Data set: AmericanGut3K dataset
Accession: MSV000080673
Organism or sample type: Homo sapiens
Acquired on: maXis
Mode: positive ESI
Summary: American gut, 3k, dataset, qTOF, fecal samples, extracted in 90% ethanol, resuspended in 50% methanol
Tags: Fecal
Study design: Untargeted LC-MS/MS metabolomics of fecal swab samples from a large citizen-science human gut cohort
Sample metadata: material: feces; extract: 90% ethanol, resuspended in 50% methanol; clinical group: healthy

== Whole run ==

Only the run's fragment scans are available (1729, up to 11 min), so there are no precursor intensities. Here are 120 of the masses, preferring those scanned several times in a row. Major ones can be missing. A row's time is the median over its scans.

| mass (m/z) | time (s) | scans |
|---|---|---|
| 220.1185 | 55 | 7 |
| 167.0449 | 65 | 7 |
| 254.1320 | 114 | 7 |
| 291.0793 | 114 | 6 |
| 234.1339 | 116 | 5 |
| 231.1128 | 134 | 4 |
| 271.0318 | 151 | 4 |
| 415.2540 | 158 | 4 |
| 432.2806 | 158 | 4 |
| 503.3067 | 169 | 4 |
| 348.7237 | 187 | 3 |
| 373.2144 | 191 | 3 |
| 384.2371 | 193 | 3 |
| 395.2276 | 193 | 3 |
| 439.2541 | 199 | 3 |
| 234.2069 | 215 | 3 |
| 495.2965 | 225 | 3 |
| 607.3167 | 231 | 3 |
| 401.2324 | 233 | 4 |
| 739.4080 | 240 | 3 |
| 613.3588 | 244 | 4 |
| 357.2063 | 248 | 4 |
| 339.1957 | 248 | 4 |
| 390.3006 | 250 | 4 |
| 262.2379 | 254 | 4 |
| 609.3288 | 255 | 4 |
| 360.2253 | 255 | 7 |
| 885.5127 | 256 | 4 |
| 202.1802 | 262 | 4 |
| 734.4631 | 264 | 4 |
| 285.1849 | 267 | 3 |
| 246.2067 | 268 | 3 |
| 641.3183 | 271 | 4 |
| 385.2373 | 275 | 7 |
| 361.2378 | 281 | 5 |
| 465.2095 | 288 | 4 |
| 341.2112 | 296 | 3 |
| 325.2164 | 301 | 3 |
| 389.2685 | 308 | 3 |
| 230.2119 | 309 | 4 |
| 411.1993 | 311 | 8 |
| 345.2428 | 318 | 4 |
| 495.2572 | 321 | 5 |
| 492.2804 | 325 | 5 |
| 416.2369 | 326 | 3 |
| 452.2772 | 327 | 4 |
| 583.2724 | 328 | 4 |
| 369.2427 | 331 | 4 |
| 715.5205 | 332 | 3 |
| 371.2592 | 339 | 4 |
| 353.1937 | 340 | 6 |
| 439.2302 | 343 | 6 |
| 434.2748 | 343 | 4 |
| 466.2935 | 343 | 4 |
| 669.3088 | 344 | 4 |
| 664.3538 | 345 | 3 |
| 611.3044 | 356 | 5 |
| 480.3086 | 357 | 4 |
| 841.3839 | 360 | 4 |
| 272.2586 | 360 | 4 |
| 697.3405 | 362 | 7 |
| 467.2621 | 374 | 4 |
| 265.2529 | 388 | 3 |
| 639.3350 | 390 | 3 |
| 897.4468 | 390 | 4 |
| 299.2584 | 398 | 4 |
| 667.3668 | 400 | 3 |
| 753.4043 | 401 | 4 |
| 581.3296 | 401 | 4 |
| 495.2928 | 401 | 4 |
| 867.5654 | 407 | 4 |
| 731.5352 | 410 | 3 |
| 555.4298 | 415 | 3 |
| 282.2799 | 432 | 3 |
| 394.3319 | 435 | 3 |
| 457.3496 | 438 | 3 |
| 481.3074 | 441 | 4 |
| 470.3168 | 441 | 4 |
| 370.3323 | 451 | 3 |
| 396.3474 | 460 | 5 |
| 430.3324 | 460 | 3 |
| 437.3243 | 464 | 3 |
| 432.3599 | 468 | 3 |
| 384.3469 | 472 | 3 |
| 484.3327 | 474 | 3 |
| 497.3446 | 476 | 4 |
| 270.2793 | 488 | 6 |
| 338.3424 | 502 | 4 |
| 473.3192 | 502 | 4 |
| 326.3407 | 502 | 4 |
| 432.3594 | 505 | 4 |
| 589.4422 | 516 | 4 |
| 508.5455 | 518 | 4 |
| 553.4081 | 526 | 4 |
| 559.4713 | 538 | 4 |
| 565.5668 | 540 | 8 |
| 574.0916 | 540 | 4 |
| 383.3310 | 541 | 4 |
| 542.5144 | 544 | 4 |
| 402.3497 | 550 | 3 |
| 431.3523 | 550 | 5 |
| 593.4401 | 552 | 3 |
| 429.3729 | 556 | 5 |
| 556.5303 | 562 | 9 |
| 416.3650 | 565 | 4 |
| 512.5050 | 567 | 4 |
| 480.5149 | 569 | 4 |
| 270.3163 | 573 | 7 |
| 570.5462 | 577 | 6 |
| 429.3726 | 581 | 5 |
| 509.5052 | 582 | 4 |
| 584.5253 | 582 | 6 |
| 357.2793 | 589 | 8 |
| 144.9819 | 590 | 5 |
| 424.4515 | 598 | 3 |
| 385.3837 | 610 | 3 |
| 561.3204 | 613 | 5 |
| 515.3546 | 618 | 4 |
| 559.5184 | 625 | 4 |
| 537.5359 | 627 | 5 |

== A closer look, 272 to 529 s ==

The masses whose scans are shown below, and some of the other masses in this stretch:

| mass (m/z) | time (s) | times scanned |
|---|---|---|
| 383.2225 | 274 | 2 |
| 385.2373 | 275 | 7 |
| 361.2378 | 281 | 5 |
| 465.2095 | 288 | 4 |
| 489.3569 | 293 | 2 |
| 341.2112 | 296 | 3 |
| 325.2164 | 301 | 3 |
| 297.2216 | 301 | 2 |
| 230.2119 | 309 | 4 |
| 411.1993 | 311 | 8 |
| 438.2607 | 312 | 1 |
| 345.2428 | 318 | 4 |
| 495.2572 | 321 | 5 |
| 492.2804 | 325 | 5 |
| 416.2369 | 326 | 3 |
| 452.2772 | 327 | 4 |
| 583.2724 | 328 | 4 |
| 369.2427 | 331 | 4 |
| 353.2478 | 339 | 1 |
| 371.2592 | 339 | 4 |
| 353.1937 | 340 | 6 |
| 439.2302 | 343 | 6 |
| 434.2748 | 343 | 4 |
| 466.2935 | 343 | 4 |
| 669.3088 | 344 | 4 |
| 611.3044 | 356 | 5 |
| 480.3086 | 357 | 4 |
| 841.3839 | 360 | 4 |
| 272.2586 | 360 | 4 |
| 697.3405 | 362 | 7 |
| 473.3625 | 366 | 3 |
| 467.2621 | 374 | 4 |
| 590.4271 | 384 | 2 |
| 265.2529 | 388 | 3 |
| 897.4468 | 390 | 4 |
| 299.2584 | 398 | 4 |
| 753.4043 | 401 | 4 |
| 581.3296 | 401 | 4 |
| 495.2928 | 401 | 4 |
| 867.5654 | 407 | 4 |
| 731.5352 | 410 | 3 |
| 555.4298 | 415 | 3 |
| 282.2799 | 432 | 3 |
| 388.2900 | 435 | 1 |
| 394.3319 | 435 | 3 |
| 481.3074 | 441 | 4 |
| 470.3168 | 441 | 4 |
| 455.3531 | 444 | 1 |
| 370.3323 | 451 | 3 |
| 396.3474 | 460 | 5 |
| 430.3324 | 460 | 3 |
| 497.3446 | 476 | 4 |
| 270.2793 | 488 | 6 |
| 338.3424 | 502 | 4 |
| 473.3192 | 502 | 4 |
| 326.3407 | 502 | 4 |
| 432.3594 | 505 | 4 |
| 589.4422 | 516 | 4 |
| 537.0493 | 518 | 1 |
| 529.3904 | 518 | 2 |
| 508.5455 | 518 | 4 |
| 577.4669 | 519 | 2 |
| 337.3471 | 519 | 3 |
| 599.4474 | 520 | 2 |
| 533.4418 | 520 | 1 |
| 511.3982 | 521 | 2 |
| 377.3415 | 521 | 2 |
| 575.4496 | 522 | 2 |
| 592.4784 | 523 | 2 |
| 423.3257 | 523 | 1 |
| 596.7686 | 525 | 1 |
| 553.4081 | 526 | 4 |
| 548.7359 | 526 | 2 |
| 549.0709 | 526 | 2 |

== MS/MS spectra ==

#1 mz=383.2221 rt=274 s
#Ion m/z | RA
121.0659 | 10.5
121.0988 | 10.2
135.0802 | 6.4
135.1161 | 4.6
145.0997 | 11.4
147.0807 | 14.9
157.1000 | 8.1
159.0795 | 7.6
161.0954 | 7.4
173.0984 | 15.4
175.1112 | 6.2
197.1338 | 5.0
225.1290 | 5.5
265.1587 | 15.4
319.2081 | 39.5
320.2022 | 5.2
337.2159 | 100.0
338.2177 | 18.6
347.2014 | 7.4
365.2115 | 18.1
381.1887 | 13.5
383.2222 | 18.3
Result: Composition C24H31O4+; not identified further. Class: Steroids and steroid derivatives.
Assigned peaks: 135.0802 C9H11O+ | 135.1161 C10H15+ | 147.0807 C10H11O+ | 157.1000 C12H13+ | 159.0795 C11H11O+ | 161.0954 C11H13O+ | 175.1112 C12H15O+ | 265.1587 C19H21O+ | 337.2159 C23H29O2+ | 347.2014 C24H27O2+ | 365.2115 C24H29O3+ | 383.2222 C24H31O4+ (precursor)
Possible structures (probability): CC(C=CC(=O)O)C1CCC2C3C(O)CC4=CC(=O)C=CC4(C)C3CC(O)C12C as [M+H-H2O]+, p=0.10 | CC(C=CC(=O)O)C1CCC2C3CCC4=CC(=O)C=CC4(C)C3CC(=O)C12C as [M+H]+ (in silico), p=0.09 | something else, p=0.81

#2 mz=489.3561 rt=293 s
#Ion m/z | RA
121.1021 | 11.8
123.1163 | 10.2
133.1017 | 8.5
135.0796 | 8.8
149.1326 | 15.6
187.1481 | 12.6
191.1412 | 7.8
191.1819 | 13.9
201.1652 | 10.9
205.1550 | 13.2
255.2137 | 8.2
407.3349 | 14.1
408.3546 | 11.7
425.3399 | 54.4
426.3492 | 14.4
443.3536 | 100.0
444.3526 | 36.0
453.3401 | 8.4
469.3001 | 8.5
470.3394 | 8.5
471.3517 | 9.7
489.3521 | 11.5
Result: Composition C30H49O5+; not identified further.
Assigned peaks: 123.1163 C9H15+ | 133.1017 C10H13+ | 135.0796 C9H11O+ | 149.1326 C11H17+ | 187.1481 C14H19+ | 425.3399 C29H45O2+ | 426.3492 C29H46O2+• | 443.3536 C29H47O3+ | 489.3521 C30H49O5+ (precursor)
Possible structures for C30H48O5 [M+H]+ (probability): euscaphic acid, CC1CCC2(C(=O)O)CCC3(C)C(=CCC4C5(C)CC(O)C(O)C(C)(C)C5CCC43C)C2C1(C)O, p=0.18 | salvin A, CC1CCC2(C(=O)O)CCC3(C)C(=CCC4C3(C)CCC3(O)C(C)(C)C(O)C(O)CC43C)C2C1C, p=0.08 | CC1CCC2(C(=O)O)CCC3(C)C(=CCC4C5(C)C(O)C(O)C(O)C(C)(C)C5CCC43C)C2C1C, p=0.06 | something else, p=0.68

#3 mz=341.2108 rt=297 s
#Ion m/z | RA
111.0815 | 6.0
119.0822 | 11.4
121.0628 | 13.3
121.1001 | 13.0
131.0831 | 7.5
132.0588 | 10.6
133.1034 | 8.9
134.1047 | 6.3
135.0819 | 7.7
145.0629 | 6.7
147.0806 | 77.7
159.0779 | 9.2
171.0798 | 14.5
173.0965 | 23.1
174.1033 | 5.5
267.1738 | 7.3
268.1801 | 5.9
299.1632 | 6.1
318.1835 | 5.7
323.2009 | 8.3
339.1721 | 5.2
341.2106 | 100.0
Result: Composition C22H29O3+; not identified further. Class: Steroids and steroid derivatives.
Assigned peaks: 121.1001 C9H13+ | 147.0806 C10H11O+ | 171.0798 C12H11O+ | 173.0965 C12H13O+ | 267.1738 C19H23O+ | 299.1632 C19H23O3+ | 323.2009 C22H27O2+ | 341.2106 C22H29O3+ (precursor)

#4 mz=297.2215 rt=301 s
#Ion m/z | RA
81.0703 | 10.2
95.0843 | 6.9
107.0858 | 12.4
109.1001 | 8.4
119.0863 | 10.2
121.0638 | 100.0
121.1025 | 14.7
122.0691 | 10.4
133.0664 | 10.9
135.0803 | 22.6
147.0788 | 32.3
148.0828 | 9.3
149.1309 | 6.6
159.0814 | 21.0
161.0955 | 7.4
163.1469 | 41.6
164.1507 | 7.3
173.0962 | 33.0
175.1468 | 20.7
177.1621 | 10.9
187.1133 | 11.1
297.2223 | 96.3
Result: Composition C21H29O+; not identified further.
Assigned peaks: 81.0703 C6H9+ | 95.0843 C7H11+ | 107.0858 C8H11+ | 109.1001 C8H13+ | 119.0863 C9H11+ | 121.0638 C8H9O+ | 135.0803 C9H11O+ | 161.0955 C11H13O+ | 163.1469 C12H19+ | 173.0962 C12H13O+ | 175.1468 C13H19+ | 297.2223 C21H29O+ (precursor)
Possible structures (probability): CCC1(O)CCC2C3CCC4=CC(=O)C=CC4(C)C3CCC21C as [M+H-H2O]+, p=0.11 | CC=C1CCC2C3CCC4=CC(=O)C=CC4(C)C3CCC12C as [M+H]+, p=0.07 | 17beta-Hydroxy-7alpha,17-dimethylandrosta-1,4-dien-3-one, CC1CC2=CC(=O)C=CC2(C)C2CCC3(C)C(CCC3(C)O)C12 as [M+H-H2O]+, p=0.05 | something else, p=0.77

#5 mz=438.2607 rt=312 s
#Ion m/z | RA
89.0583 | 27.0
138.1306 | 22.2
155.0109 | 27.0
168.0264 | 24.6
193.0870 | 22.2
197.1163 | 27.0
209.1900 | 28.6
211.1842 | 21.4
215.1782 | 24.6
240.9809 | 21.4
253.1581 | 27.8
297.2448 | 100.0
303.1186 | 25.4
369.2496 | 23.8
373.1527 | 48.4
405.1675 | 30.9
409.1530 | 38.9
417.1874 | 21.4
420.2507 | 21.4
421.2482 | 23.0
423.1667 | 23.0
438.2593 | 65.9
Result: Ion formula probably C20H41NO7P+. A better scan would help confirm this.

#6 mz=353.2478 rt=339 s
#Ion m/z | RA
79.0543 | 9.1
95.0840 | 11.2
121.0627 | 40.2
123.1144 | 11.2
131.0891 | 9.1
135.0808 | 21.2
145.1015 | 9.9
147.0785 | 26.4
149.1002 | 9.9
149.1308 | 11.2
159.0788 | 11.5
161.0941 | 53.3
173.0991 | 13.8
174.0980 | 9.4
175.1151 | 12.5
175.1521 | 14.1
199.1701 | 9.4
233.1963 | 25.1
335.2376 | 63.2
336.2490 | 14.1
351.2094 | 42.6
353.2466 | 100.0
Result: Ion formula probably C24H33O2+. A better scan would help confirm this. Some main peaks are unassigned, so the spectrum may be mixed.

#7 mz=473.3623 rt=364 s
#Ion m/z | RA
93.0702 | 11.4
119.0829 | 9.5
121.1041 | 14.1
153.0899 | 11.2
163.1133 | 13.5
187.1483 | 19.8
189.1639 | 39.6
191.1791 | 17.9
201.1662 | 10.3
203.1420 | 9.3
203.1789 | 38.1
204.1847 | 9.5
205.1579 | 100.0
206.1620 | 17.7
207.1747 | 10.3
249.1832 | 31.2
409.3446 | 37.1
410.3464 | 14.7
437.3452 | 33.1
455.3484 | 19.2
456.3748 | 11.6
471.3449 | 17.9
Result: Composition C30H49O4+; not identified further. Class: Prenol lipids.
Assigned peaks: 93.0702 C7H9+ | 153.0899 C9H13O2+ | 187.1483 C14H19+ | 189.1639 C14H21+ | 191.1791 C14H23+ | 203.1420 C14H19O+ | 203.1789 C15H23+ | 205.1579 C14H21O+ | 207.1747 C14H23O+ | 249.1832 C16H25O2+ | 409.3446 C29H45O+ | 455.3484 C30H47O3+

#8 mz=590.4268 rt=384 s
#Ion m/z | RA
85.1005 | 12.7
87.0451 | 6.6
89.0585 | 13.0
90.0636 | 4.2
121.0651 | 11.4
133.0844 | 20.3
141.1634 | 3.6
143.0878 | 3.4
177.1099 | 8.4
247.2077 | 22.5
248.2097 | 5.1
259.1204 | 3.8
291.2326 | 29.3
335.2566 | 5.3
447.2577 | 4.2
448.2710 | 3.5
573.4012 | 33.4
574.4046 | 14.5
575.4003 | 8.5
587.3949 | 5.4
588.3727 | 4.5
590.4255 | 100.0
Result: Composition C31H60NO9+; not identified further.
Assigned peaks: 85.1005 C6H13+ | 121.0651 C8H9O+ | 141.1634 C10H21+ | 259.1204 C15H17NO3+• | 291.2326 C19H31O2+ | 447.2577 C22H39O9+ | 573.4012 C31H57O9+ | 590.4255 C31H60NO9+ (precursor)

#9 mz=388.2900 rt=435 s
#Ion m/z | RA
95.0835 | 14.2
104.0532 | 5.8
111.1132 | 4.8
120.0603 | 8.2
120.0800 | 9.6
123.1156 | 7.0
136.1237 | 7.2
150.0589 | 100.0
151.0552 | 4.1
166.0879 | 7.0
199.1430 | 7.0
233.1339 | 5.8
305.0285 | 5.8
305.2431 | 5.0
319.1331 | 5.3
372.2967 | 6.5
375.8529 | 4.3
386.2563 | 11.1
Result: Tentatively Met-C16:0, CCCCCCCCCCCCCCCC(=O)NC(CCSC)C(=O)O or a related isomer (C21H41NO3S, [M+H]+). Class: Carboxylic acids and derivatives. A better scan would help confirm this.
Assigned peaks: 104.0532 C4H10NS+ | 120.0800 C8H10N+ | 123.1156 C9H15+ | 150.0589 C5H12NO2S+
Possible structures for C21H41NO3S [M+H]+ (probability): Met-C16:0, CCCCCCCCCCCCCCCC(=O)NC(CCSC)C(=O)O, p=0.36 | 2-(octadecanoylamino)-3-sulfanylpropanoic acid, CCCCCCCCCCCCCCCCCC(=O)NC(CS)C(=O)O, p=0.05 | something else, p=0.59

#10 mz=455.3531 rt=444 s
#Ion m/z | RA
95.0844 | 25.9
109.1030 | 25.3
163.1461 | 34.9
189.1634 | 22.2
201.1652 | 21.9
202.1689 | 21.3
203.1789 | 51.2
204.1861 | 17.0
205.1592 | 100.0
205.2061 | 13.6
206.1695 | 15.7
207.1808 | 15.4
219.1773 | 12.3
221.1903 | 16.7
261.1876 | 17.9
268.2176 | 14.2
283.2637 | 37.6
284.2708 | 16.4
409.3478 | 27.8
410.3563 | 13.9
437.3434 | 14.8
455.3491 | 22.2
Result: Composition C30H47O3+; not identified further. Class: Prenol lipids.
Assigned peaks: 95.0844 C7H11+ | 189.1634 C14H21+ | 203.1789 C15H23+ | 204.1861 C15H24+• | 205.1592 C14H21O+ | 221.1903 C15H25O+ | 268.2176 C20H28+• | 283.2637 C18H35O2+ | 409.3478 C29H45O+ | 455.3491 C30H47O3+ (precursor)
Possible structures (probability): oleanonic acid, CC1(C)CCC2(C(=O)O)CCC3(C)C(=CCC4C5(C)CCC(=O)C(C)(C)C5CCC43C)C2C1 as [M+H]+, p=0.07 | Maslinic acid, CC1(C)CCC2(C(=O)O)CCC3(C)C(=CCC4C5(C)CC(O)C(O)C(C)(C)C5CCC43C)C2C1 as [M+H-H2O]+, p=0.07 | Corosolic acid, CC1CCC2(C(=O)O)CCC3(C)C(=CCC4C5(C)CC(O)C(O)C(C)(C)C5CCC43C)C2C1C as [M+H-H2O]+, p=0.06 | Ursonic acid, CC1CCC2(C(=O)O)CCC3(C)C(=CCC4C5(C)CCC(=O)C(C)(C)C5CCC43C)C2C1C as [M+H]+, p=0.06 | Hederagenin, CC1(C)CCC2(C(=O)O)CCC3(C)C(=CCC4C5(C)CCC(O)C(C)(CO)C5CCC43C)C2C1 as [M+H-H2O]+, p=0.05 | something else, p=0.69

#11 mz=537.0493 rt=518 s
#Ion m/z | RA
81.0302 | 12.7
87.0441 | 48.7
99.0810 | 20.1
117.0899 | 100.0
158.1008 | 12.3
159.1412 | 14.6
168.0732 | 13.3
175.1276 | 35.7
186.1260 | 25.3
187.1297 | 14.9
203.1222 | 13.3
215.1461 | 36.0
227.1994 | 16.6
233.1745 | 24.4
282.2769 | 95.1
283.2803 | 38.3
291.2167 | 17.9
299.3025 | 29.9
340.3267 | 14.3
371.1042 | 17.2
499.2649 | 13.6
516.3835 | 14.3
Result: Small ions: 99.0810 C6H11O+, 87.0441 C4H7O2+.

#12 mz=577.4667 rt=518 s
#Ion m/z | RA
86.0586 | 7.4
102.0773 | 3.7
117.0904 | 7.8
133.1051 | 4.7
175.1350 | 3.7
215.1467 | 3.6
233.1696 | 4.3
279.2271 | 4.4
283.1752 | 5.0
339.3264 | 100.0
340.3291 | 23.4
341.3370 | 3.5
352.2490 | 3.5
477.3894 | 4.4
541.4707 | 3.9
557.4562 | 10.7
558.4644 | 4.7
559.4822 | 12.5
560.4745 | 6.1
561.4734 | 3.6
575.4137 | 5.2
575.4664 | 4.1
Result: C32H65O8+; most likely C32H64O8 as [M+H]+. No structure assigned.
Assigned peaks: 117.0904 C6H13O2+ | 283.1752 C12H27O7+ | 339.3264 C22H43O2+
Possible structures for C32H64O8 [M+H]+ (probability): CCCCCCCCCCCCCCCCCC(=O)OCCCCOCCOCCOCCOCCOCCO, p=0.19 | CCCCCCCCCCCCCCCCCCCC(=O)OCCOCCOCCOCCOCCOCCO (in silico), p=0.13 | CCCCCCCCC=CCCCCCCCCOCCOCCOCCOCCOCCOCCOCCO, p=0.03 | something else, p=0.65

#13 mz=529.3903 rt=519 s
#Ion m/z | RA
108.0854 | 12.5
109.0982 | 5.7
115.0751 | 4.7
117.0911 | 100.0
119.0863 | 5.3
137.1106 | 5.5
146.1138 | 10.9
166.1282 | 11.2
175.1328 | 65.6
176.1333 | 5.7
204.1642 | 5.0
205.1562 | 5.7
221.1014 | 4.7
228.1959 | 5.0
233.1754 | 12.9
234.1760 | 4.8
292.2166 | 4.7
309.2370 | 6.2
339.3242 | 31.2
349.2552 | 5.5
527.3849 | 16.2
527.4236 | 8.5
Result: Ion formula probably C33H53O5+.
Assigned peaks: 115.0751 C6H11O2+ | 117.0911 C6H13O2+ | 175.1328 C9H19O3+ | 233.1754 C12H25O4+ | 339.3242 C22H43O2+

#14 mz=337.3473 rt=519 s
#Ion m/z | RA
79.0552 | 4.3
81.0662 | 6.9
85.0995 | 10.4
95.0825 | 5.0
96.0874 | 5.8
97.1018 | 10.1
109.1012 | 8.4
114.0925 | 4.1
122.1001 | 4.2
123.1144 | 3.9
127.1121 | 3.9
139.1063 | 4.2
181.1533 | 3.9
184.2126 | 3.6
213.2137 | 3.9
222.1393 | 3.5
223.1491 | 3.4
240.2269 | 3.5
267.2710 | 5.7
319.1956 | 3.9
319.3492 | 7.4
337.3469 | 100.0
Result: Composition C23H45O+; not identified further. A better scan would help confirm this.

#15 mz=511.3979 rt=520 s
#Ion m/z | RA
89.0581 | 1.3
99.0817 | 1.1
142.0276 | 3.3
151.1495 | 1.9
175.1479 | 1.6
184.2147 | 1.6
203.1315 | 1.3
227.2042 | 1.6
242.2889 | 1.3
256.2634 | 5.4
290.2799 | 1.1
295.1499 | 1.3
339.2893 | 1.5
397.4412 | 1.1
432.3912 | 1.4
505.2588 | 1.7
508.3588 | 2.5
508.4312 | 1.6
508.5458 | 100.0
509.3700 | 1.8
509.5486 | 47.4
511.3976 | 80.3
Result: Ion formula probably C28H56NaO6+. A better scan would help confirm this. Some main peaks are unassigned, so the spectrum may be mixed.

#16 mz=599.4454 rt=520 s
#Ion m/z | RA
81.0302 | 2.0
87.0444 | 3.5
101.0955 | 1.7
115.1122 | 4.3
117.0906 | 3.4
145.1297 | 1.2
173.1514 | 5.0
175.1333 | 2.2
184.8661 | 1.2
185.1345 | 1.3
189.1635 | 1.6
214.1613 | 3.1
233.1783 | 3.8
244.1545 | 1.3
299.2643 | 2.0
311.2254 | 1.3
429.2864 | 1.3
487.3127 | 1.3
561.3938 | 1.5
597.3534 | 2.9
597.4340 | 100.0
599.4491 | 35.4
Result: Elutes with scan 12, and the two masses fit one molecule, C32H64O8, as [M+H]+ there and [M+Na]+ here. So this ion is probably C32H64NaO8+.

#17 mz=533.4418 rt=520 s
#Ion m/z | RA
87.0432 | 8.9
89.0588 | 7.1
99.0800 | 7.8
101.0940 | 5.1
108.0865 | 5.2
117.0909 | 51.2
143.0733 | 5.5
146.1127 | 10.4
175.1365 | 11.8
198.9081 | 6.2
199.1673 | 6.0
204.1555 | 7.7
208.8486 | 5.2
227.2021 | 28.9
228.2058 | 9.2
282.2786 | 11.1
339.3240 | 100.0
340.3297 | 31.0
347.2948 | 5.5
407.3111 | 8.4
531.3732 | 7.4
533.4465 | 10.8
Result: C30H61O7+; most likely C30H60O7 as [M+H]+. No structure assigned. A better scan would help confirm this.
Assigned peaks: 87.0432 C4H7O2+ | 99.0800 C6H11O+ | 117.0909 C6H13O2+ | 339.3240 C22H43O2+
Possible structures for C30H60O7 [M+H]+ (probability): CCCCCCCCCCCCCCCCCCCC(=O)OCCOCCOCCOCCOCCO (in silico), p=0.16 | something else, p=0.84

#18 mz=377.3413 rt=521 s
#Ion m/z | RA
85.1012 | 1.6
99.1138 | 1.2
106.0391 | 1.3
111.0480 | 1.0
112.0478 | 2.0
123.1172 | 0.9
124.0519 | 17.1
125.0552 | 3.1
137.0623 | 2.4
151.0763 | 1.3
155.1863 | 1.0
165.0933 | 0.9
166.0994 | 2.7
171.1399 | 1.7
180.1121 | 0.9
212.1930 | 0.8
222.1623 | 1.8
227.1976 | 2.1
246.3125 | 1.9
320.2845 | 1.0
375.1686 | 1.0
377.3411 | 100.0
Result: C25H45O2+; most likely C25H44O2 as [M+H]+. No structure assigned.
Assigned peaks: 85.1012 C6H13+ | 123.1172 C9H15+ | 124.0519 C7H8O2+• | 166.0994 C10H14O2+• | 222.1623 C14H22O2+• | 377.3411 C25H45O2+ (precursor)
Possible structures for C25H44O2 [M+H]+ (probability): 5-Nonadecylresorcinol, CCCCCCCCCCCCCCCCCCCc1cc(O)cc(O)c1, p=0.38 | 2-(5-pentyltetradecyl)benzene-1,3-diol, CCCCCCCCCC(CCCCC)CCCCc1c(O)cccc1O, p=0.06 | 2-decyl-5-nonylbenzene-1,3-diol, CCCCCCCCCCc1c(O)cc(CCCCCCCCC)cc1O, p=0.04 | 2-(2-methylpropyl)-5-pentadecylbenzene-1,3-diol, CCCCCCCCCCCCCCCc1cc(O)c(CC(C)C)c(O)c1, p=0.04 | something else, p=0.48

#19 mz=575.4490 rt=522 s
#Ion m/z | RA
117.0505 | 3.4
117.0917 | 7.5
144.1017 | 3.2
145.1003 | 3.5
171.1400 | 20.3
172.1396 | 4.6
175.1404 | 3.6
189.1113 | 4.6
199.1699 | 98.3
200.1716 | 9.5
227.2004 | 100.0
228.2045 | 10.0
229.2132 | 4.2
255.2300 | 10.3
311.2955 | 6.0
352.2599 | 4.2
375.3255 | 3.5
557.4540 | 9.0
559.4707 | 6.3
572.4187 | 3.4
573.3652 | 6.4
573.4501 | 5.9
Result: Ion formula probably C32H63O8+. A better scan would help confirm this.
Assigned peaks: 117.0917 C6H13O2+ | 189.1113 C9H17O4+ | 199.1699 C12H23O2+ | 227.2004 C14H27O2+ | 255.2300 C16H31O2+ | 311.2955 C20H39O2+
Possible structures for C32H62O8 [M+H]+ (probability): CCCCCCCCCCCC(=O)OCCOCCOCCOCCOCCOC(=O)CCCCCCCCC, p=0.11 | something else, p=0.89

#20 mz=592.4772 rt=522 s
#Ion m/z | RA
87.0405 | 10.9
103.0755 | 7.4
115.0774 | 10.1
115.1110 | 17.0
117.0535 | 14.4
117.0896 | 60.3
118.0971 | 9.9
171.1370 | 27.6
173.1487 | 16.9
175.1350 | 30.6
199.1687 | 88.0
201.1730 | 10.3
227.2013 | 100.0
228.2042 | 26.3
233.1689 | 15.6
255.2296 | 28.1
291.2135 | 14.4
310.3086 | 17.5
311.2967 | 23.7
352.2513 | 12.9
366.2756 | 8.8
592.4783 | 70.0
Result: Ion formula probably C32H66NO8+. A better scan would help confirm this.
Assigned peaks: 103.0755 C5H11O2+ | 115.1110 C7H15O+ | 117.0535 C5H9O3+ | 171.1370 C10H19O2+ | 175.1350 C12H17N+• | 199.1687 C12H23O2+ | 227.2013 C14H27O2+ | 310.3086 C20H40NO+ | 592.4783 C32H66NO8+ (precursor)

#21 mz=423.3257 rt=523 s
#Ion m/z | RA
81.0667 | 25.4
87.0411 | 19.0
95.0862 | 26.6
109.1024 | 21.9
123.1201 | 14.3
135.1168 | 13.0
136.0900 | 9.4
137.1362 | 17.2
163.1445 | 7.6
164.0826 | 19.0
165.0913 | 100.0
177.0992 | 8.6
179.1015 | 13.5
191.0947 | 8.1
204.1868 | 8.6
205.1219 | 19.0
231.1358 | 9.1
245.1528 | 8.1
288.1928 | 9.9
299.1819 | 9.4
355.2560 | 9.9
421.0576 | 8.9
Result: Composition C29H43O2+; not identified further.
Assigned peaks: 95.0862 C7H11+ | 135.1168 C10H15+ | 164.0826 C10H12O2+• | 165.0913 C10H13O2+ | 205.1219 C13H17O2+ | 245.1528 C16H21O2+
Possible structures (probability): Vatiquinone, CC(C)=CCCC(C)=CCCC(C)=CCCC(C)(O)CCC1=C(C)C(=O)C(C)=C(C)C1=O as [M+H-H2O]+, p=0.45 | CC(C)=CCCC(C)=CC=CC(C)=CCCC1(C)CCc2c(C)c(O)c(C)c(C)c2O1 as [M+H]+, p=0.08 | something else, p=0.47

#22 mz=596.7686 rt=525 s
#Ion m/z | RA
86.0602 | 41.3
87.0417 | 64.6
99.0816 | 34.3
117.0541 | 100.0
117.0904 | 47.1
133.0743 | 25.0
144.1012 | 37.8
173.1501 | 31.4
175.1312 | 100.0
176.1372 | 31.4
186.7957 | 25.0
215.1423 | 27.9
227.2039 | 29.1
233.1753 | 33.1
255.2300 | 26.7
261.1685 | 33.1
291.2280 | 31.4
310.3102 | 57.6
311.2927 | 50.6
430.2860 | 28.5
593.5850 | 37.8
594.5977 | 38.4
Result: Small ions: 117.0541 C5H9O3+, 86.0602 C4H8NO+.

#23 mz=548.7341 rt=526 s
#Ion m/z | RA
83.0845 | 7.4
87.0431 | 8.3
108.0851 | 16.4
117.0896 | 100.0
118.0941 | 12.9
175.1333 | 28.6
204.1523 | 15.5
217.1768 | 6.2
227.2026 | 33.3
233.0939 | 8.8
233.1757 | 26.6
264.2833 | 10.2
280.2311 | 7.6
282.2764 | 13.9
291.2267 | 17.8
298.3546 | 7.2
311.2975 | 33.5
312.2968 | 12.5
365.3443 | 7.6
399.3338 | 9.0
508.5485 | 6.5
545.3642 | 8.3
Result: Small ions: 87.0431 C4H7O2+, 83.0845 C6H11+.

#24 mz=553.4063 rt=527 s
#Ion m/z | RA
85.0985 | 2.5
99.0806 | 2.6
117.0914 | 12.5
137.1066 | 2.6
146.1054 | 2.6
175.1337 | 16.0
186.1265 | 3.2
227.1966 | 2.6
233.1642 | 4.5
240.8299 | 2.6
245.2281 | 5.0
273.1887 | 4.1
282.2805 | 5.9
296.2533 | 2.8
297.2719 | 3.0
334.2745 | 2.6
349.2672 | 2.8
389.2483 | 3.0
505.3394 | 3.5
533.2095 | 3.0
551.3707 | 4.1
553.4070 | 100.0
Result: Ion formula probably C30H58NaO7+. Another ion of the same compound would help confirm this.

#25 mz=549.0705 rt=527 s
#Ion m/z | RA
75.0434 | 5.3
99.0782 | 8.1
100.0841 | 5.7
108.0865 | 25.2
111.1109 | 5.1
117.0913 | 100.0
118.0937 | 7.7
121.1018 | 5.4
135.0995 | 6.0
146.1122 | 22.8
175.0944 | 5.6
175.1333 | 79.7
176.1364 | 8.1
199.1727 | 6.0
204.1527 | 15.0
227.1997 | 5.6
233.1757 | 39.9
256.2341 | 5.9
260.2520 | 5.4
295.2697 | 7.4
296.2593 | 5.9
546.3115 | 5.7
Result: Small ions: 121.1018 C9H13+, 117.0913 C6H13O2+, 75.0434 C3H7O2+.

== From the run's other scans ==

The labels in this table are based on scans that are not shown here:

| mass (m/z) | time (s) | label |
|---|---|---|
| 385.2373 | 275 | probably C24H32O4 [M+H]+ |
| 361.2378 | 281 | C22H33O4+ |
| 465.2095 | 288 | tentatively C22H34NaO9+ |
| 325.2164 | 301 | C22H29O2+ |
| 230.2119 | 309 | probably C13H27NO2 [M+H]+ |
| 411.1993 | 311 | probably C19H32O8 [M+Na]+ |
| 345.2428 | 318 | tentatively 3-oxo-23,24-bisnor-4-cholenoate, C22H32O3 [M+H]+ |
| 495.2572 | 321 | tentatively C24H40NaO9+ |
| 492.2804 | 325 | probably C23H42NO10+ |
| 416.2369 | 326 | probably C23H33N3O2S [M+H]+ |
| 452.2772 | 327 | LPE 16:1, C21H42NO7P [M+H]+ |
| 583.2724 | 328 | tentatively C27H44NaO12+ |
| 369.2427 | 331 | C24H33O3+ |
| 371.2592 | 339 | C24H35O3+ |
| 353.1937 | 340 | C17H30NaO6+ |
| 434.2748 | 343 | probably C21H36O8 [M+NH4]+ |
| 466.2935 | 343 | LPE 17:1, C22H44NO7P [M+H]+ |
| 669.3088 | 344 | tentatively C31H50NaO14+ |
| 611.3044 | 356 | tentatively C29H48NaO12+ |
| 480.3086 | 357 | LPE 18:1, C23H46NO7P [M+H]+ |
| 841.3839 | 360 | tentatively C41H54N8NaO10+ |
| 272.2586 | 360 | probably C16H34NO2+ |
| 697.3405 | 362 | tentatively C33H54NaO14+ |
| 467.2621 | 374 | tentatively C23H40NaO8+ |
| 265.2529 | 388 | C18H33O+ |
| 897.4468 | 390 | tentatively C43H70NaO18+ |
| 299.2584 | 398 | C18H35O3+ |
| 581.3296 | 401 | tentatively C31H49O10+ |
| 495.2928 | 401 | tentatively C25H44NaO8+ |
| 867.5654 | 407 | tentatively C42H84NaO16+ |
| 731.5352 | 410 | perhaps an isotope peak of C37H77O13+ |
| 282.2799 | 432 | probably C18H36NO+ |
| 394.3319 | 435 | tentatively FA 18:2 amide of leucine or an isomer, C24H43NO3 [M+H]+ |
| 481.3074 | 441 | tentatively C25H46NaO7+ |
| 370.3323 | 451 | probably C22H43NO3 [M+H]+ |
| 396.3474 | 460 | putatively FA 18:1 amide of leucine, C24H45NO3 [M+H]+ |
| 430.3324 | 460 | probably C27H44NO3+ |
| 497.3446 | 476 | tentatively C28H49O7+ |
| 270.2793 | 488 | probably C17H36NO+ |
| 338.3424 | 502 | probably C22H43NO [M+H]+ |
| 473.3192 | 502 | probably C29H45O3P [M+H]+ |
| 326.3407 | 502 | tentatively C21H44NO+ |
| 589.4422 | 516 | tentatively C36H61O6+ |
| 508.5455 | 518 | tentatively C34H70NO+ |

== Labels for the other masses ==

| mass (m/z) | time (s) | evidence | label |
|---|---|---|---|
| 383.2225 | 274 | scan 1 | C24H31O4+ |
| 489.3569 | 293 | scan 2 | C30H49O5+ |
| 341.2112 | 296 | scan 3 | C22H29O3+ |
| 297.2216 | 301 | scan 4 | C21H29O+ |
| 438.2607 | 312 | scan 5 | tentatively C20H41NO7P+ |
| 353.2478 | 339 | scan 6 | tentatively C24H33O2+ (the spectrum may be mixed) |
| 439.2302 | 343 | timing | probably [M+Na]+ of the molecule that gives 434.2748 (C21H36O8) |
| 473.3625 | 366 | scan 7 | C30H49O4+ |
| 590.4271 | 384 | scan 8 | C31H60NO9+, in a PEG-type series, so probably a contaminant |
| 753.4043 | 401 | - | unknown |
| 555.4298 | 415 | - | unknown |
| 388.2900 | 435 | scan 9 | tentatively Met-C16:0 or an isomer, C21H41NO3S [M+H]+ |
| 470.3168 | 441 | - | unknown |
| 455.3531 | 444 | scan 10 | C30H47O3+ |
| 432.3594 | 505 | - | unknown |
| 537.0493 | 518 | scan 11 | unknown |
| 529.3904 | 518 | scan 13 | tentatively C33H53O5+ |
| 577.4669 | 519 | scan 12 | probably C32H64O8 [M+H]+ |
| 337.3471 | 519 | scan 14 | probably C23H45O+ |
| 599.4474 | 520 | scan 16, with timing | probably [M+Na]+ of the molecule that gives 577.4669 (C32H64O8) |
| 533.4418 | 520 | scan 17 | probably C30H60O7 [M+H]+ |
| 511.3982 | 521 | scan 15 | tentatively C28H56NaO6+ (the spectrum may be mixed) |
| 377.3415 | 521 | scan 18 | probably C25H44O2 [M+H]+ |
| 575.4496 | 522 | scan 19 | tentatively C32H63O8+ |
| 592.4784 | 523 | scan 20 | tentatively C32H66NO8+ |
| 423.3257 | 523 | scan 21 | C29H43O2+ |
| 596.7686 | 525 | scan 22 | unknown |
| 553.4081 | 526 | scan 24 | tentatively C30H58NaO7+ |
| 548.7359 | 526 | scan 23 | unknown |
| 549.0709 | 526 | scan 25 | unknown |

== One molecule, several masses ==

- At 343 s, 2 masses probably come from one molecule, C21H36O8: 434.2748 [M+NH4]+ and 439.2302 [M+Na]+.
- At 519 s, 2 masses probably come from one molecule, C32H64O8: 577.4669 [M+H]+ and 599.4474 [M+Na]+.